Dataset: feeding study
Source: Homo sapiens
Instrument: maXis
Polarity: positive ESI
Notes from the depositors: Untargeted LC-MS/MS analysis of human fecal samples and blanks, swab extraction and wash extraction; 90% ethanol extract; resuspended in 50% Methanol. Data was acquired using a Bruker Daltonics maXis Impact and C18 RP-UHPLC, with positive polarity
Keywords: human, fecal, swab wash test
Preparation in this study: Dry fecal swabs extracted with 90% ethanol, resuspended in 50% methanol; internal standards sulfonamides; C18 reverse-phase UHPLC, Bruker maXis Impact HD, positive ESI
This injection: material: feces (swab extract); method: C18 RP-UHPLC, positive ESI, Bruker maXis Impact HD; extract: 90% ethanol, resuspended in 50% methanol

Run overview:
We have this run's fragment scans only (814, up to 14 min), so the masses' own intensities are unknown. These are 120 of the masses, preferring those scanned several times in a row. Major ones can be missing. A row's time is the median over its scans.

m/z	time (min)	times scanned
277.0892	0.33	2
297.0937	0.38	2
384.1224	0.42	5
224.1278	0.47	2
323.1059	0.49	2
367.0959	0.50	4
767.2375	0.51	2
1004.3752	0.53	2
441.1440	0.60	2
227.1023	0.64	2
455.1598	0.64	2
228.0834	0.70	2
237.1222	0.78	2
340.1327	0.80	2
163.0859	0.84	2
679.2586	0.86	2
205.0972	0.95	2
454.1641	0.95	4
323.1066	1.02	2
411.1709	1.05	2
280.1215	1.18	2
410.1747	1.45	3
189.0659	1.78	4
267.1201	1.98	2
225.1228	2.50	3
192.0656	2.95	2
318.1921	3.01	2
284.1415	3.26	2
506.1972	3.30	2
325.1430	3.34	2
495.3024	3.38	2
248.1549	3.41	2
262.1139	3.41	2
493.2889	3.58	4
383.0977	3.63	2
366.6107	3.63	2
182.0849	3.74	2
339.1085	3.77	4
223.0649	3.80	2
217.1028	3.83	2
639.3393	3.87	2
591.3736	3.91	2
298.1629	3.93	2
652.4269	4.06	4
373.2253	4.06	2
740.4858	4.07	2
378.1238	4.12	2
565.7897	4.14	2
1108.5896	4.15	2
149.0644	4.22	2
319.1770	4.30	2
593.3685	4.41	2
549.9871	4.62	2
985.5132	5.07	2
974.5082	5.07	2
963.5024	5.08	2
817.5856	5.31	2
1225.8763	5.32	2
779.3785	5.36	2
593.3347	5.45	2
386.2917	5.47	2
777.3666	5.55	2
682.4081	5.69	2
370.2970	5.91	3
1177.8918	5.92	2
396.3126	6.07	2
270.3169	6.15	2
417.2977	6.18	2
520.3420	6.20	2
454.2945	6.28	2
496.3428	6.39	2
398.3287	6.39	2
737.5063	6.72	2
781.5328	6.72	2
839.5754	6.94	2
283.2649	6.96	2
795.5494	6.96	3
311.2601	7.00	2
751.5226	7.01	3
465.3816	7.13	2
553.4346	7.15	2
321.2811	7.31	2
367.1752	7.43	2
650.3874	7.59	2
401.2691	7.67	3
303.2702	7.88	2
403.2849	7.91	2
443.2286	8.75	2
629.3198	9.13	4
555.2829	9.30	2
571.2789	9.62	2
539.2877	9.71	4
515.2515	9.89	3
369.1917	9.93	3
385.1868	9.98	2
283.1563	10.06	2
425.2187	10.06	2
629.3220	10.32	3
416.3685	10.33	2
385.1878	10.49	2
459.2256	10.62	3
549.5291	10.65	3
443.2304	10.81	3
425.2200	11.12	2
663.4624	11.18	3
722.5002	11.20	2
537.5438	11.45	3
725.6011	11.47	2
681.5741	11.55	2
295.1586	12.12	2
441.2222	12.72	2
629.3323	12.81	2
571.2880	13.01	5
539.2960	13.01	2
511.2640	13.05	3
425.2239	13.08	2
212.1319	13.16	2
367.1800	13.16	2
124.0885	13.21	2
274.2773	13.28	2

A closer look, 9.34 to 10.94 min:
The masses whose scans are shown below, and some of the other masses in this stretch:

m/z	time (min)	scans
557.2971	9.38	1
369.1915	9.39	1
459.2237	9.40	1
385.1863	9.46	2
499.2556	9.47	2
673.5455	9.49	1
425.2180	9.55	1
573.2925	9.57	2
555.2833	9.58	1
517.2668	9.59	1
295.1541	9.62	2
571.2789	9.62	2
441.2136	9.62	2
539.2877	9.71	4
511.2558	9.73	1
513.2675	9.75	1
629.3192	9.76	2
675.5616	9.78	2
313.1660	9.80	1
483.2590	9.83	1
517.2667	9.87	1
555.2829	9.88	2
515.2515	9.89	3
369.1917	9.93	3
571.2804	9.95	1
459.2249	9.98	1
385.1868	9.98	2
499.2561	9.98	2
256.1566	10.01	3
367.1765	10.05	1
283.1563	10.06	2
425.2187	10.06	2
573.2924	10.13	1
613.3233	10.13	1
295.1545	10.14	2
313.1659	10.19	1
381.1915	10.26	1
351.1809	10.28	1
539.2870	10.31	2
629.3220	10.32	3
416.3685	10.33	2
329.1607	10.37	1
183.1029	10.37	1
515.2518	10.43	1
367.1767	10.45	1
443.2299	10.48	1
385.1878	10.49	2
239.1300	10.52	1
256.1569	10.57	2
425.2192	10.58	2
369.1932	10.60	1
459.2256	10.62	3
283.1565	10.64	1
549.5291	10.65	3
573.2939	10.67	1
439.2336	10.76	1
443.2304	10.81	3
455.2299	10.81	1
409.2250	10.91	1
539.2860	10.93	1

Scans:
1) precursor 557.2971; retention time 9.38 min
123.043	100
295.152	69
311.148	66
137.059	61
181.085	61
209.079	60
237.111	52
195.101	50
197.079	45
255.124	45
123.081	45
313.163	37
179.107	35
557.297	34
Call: Tentative formulas, best first: C26H46NaO11+ 0.09. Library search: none.

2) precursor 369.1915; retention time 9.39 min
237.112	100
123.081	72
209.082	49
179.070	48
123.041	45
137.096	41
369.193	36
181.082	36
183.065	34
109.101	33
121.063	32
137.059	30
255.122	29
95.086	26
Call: C17H30NaO7+; most likely C17H30O7 as [M+Na]+. No structure assigned. This scan alone may not settle the call. (p = 0.81).
Annotated peaks:
  369.193 = precursor
  237.112 = C11H18NaO4+
  183.065 = C9H11O4+
  179.070 = C10H11O3+
  137.096 = C9H13O+
  123.041 = C5H8NaO2+
  121.063 = C6H10NaO+
  109.101 = C8H13+
  95.086 = C7H11+

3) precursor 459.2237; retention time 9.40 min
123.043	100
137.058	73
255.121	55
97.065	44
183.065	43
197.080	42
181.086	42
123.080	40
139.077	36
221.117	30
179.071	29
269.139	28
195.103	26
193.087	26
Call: No confident formula. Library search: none.

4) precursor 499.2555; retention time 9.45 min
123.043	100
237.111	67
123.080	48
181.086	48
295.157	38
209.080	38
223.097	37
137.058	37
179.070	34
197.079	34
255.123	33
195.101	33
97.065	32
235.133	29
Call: No confident formula. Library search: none.

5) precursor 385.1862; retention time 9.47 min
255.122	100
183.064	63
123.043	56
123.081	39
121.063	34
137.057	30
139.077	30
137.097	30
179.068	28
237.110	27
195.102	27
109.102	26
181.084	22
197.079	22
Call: Fragments with one fitting formula: 109.102 C8H13+. No confident formula. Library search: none.

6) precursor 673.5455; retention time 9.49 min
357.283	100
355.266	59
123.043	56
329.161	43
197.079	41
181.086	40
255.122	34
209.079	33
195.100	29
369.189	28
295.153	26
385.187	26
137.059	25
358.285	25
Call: Tentative composition C42H73O6+. This scan alone may not settle the call.

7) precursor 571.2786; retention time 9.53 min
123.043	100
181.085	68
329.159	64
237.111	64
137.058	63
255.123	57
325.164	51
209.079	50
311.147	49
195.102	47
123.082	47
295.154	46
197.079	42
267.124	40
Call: No confident formula. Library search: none.

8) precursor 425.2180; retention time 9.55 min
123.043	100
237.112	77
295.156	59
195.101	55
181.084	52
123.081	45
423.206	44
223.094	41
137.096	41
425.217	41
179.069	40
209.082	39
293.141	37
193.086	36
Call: C20H34NaO8+; most likely C20H34O8 as [M+Na]+. No structure assigned. (p = 0.85).
Annotated peaks:
  425.217 = precursor
  295.156 = C16H23O5+
  223.094 = C10H16NaO4+
  209.082 = C11H13O4+
  195.101 = C11H15O3+
  193.086 = C11H13O3+
  181.084 = C8H14NaO3+
  179.069 = C8H12NaO3+
  137.096 = C9H13O+
  123.043 = C5H8NaO2+

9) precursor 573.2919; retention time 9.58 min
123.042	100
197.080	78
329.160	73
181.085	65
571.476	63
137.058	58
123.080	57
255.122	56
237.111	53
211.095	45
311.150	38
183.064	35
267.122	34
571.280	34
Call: No confident formula. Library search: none.

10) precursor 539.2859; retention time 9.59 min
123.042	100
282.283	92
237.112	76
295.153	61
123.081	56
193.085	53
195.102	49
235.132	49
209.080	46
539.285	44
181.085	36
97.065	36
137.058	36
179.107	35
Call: No confident formula. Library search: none.

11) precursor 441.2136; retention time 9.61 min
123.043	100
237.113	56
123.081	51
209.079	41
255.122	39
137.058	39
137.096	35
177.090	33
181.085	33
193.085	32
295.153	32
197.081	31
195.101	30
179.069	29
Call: C20H34NaO9+; most likely C20H34O9 as [M+Na]+. No structure assigned. This scan alone may not settle the call. (p = 0.77).
Annotated peaks:
  295.153 = C14H24NaO5+
  237.113 = C13H17O4+
  197.081 = C10H13O4+
  193.085 = C11H13O3+
  177.090 = C9H14NaO2+
  137.096 = C9H13O+
  137.058 = C6H10NaO2+
  123.043 = C5H8NaO2+

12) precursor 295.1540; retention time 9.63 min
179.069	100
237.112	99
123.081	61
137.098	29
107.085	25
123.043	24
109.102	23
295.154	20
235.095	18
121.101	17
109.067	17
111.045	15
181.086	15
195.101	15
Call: Tentative composition C16H23O5+. This spectrum alone may not be enough to confirm it. (p = 0.65).
Annotated peaks:
  295.154 = precursor
  237.112 = C13H17O4+ (C3H6O lost)
  195.101 = C11H15O3+
  181.086 = C10H13O3+
  179.069 = C10H11O3+
  121.101 = C9H13+
  111.045 = C6H7O2+
  109.102 = C8H13+
  107.085 = C8H11+

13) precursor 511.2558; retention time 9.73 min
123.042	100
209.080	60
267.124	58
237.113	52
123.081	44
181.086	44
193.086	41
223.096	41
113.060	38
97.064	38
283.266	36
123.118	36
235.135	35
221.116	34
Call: Fragments with one fitting formula: 123.118 C9H15+. No confident formula. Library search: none.

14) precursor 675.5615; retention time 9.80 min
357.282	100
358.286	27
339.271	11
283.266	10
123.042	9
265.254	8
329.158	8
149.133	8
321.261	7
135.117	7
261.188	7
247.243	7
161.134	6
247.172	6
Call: C42H75O6+; most likely C42H74O6 as [M+H]+. No structure assigned. (p = 0.86). Likely class: Steroids and steroid derivatives.
Ranked candidates for C42H74O6 [M+H]+:
  CCCCCCC(O)CCCCCCCCCCC(=O)OC1CCC2(C)C(CCC3C2CC(O)C2(C)C(C(C)CCC(=O)O)CCC32)C1 (in silico) 0.08
  CCCCCCC(O)CCCCCCCCCCC(=O)OC1CCC2(C)C(C1)CC(O)C1C2CCC2(C)C(C(C)CCC(=O)O)CCC12 (in silico) 0.06
  not listed 0.86
Annotated peaks:
  357.282 = C24H37O2+
  339.271 = C24H35O+
  321.261 = C17H37O5+
  283.266 = C18H35O2+
  265.254 = C18H33O+
  247.243 = C18H31+
  161.134 = C12H17+
  149.133 = C11H17+
  135.117 = C10H15+

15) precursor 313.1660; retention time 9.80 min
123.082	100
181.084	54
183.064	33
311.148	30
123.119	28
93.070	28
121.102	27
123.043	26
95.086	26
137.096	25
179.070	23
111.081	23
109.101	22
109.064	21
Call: Tentative composition C16H25O6+. (p = 0.54).
Annotated peaks:
  179.070 = C10H11O3+
  137.096 = C9H13O+
  123.043 = C7H7O2+
  121.102 = C9H13+
  111.081 = C7H11O+
  109.101 = C8H13+
  109.064 = C7H9O+
  95.086 = C7H11+
  93.070 = C7H9+

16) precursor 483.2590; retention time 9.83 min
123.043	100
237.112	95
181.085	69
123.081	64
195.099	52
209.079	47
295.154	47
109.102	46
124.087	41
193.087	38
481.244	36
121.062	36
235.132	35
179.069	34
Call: Fragments with one fitting formula: 109.102 C8H13+. No confident formula. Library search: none.

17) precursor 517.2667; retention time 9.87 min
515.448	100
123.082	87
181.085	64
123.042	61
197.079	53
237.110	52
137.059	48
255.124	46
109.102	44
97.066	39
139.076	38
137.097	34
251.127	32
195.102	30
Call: Fragments with one fitting formula: 137.097 C9H13O+, 109.102 C8H13+, 97.066 C6H9O+. No confident formula. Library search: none.

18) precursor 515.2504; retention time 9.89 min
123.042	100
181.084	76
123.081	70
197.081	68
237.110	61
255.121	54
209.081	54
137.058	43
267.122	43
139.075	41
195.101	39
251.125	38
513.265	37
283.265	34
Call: No confident formula. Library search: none.

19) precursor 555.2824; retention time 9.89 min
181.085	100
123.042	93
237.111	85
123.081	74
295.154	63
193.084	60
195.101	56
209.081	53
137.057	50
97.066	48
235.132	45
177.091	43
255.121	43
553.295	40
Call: Fragments with one fitting formula: 97.066 C6H9O+. No confident formula. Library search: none.

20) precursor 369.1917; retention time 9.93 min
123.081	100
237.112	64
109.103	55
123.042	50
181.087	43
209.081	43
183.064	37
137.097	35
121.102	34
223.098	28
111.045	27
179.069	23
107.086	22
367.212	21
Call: C17H30NaO7+; most likely C17H30O7 as [M+Na]+. No structure assigned. This scan alone may not settle the call. (p = 0.73).
Annotated peaks:
  183.064 = C7H12NaO4+
  181.087 = C10H13O3+
  179.069 = C8H12NaO3+
  137.097 = C9H13O+
  123.042 = C5H8NaO2+
  121.102 = C9H13+
  111.045 = C6H7O2+
  109.103 = C8H13+
  107.086 = C8H11+

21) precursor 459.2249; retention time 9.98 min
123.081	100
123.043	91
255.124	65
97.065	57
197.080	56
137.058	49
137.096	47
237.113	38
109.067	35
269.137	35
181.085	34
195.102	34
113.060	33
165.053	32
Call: Tentative formulas, best first: C23H31N4O6+ 0.13. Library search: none.

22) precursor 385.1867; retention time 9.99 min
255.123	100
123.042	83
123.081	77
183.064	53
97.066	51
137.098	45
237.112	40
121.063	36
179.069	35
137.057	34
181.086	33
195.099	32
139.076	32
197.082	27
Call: Fragments with one fitting formula: 97.066 C6H9O+. No confident formula. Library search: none.

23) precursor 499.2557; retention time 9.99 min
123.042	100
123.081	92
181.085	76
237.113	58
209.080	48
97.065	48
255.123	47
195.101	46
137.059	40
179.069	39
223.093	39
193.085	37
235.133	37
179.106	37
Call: Tentative composition C23H40NaO10+. (p = 0.56).
Annotated peaks:
  255.123 = C13H19O5+
  237.113 = C13H17O4+
  235.133 = C14H19O3+
  223.093 = C10H16NaO4+
  181.085 = C8H14NaO3+
  179.106 = C11H15O2+
  123.042 = C5H8NaO2+
  97.065 = C6H9O+

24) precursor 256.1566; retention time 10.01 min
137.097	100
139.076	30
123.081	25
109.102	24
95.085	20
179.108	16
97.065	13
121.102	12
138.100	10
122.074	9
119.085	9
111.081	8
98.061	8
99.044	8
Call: The ion is C13H22NO4+. (p = 0.97).
Annotated peaks:
  179.108 = C11H15O2+ (C2H7NO2 lost)
  139.076 = C8H11O2+
  137.097 = C9H13O+
  121.102 = C9H13+
  119.085 = C9H11+
  111.081 = C7H11O+
  109.102 = C8H13+
  99.044 = C5H7O2+
  98.061 = C5H8NO+
  97.065 = C6H9O+
  95.085 = C7H11+

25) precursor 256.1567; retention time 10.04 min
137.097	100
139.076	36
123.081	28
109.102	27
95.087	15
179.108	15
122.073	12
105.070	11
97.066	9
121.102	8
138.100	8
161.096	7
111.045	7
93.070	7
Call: The ion is C13H22NO4+. (p = 0.97).
Annotated peaks:
  179.108 = C11H15O2+ (C2H7NO2 lost)
  161.096 = C11H13O+
  139.076 = C8H11O2+
  137.097 = C9H13O+
  121.102 = C9H13+
  111.045 = C6H7O2+
  109.102 = C8H13+
  105.070 = C8H9+
  95.087 = C7H11+
  93.070 = C7H9+

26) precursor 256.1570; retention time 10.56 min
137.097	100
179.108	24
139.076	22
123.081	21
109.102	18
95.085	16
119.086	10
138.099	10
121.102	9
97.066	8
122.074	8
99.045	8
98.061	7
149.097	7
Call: The ion is C13H22NO4+. (p = 0.97).
Annotated peaks:
  179.108 = C11H15O2+ (C2H7NO2 lost)
  149.097 = C10H13O+
  139.076 = C8H11O2+
  137.097 = C9H13O+
  121.102 = C9H13+
  119.086 = C9H11+
  109.102 = C8H13+
  99.045 = C5H7O2+
  98.061 = C5H8NO+
  97.066 = C6H9O+
  95.085 = C7H11+

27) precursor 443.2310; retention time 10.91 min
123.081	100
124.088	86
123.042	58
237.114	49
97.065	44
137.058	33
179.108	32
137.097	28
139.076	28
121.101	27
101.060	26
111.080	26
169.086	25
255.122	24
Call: Fragments with one fitting formula: 137.097 C9H13O+. Tentative formulas, best first: C23H31N4O5+ 0.11. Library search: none.

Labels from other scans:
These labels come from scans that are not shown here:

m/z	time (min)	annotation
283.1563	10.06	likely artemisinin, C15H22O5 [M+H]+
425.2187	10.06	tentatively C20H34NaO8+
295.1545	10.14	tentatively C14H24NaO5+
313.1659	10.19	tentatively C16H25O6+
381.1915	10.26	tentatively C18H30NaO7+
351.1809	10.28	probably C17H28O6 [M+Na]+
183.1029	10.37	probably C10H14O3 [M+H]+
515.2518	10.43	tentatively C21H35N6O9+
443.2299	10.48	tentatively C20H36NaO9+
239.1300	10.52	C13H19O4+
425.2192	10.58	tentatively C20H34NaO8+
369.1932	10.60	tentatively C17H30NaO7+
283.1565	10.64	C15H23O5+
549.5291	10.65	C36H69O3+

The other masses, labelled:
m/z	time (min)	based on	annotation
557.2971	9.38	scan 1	unknown
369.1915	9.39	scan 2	probably C17H30O7 [M+Na]+
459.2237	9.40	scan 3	unknown
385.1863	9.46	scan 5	unknown
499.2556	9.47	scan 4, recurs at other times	unknown (perhaps background, or a peak's tail)
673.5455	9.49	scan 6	tentatively C42H73O6+
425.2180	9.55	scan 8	probably C20H34O8 [M+Na]+
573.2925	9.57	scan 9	unknown
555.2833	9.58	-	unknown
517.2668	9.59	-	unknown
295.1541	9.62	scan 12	tentatively C16H23O5+
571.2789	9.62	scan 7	unknown
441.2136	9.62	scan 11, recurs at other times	probably C20H34O9 [M+Na]+ (perhaps background, or a peak's tail)
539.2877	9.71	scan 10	unknown
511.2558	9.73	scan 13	unknown
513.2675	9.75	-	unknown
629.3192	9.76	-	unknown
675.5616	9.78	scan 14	probably C42H74O6 [M+H]+
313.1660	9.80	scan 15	tentatively C16H25O6+
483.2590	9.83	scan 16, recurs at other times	unknown (perhaps background, or a peak's tail)
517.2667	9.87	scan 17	unknown
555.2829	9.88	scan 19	unknown
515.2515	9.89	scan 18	unknown
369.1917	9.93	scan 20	probably C17H30O7 [M+Na]+
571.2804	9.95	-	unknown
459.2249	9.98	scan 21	unknown
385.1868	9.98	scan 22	unknown
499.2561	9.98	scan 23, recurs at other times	tentatively C23H40NaO10+ (perhaps background, or a peak's tail)
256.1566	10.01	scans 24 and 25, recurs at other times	C13H22NO4+ (perhaps background, or a peak's tail)
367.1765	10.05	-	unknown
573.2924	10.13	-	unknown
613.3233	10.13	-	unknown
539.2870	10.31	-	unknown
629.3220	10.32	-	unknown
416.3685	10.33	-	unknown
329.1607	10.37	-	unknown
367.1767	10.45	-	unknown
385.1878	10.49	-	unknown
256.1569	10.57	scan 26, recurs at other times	C13H22NO4+ (perhaps background, or a peak's tail)
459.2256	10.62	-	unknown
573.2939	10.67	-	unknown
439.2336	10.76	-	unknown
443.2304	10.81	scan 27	unknown
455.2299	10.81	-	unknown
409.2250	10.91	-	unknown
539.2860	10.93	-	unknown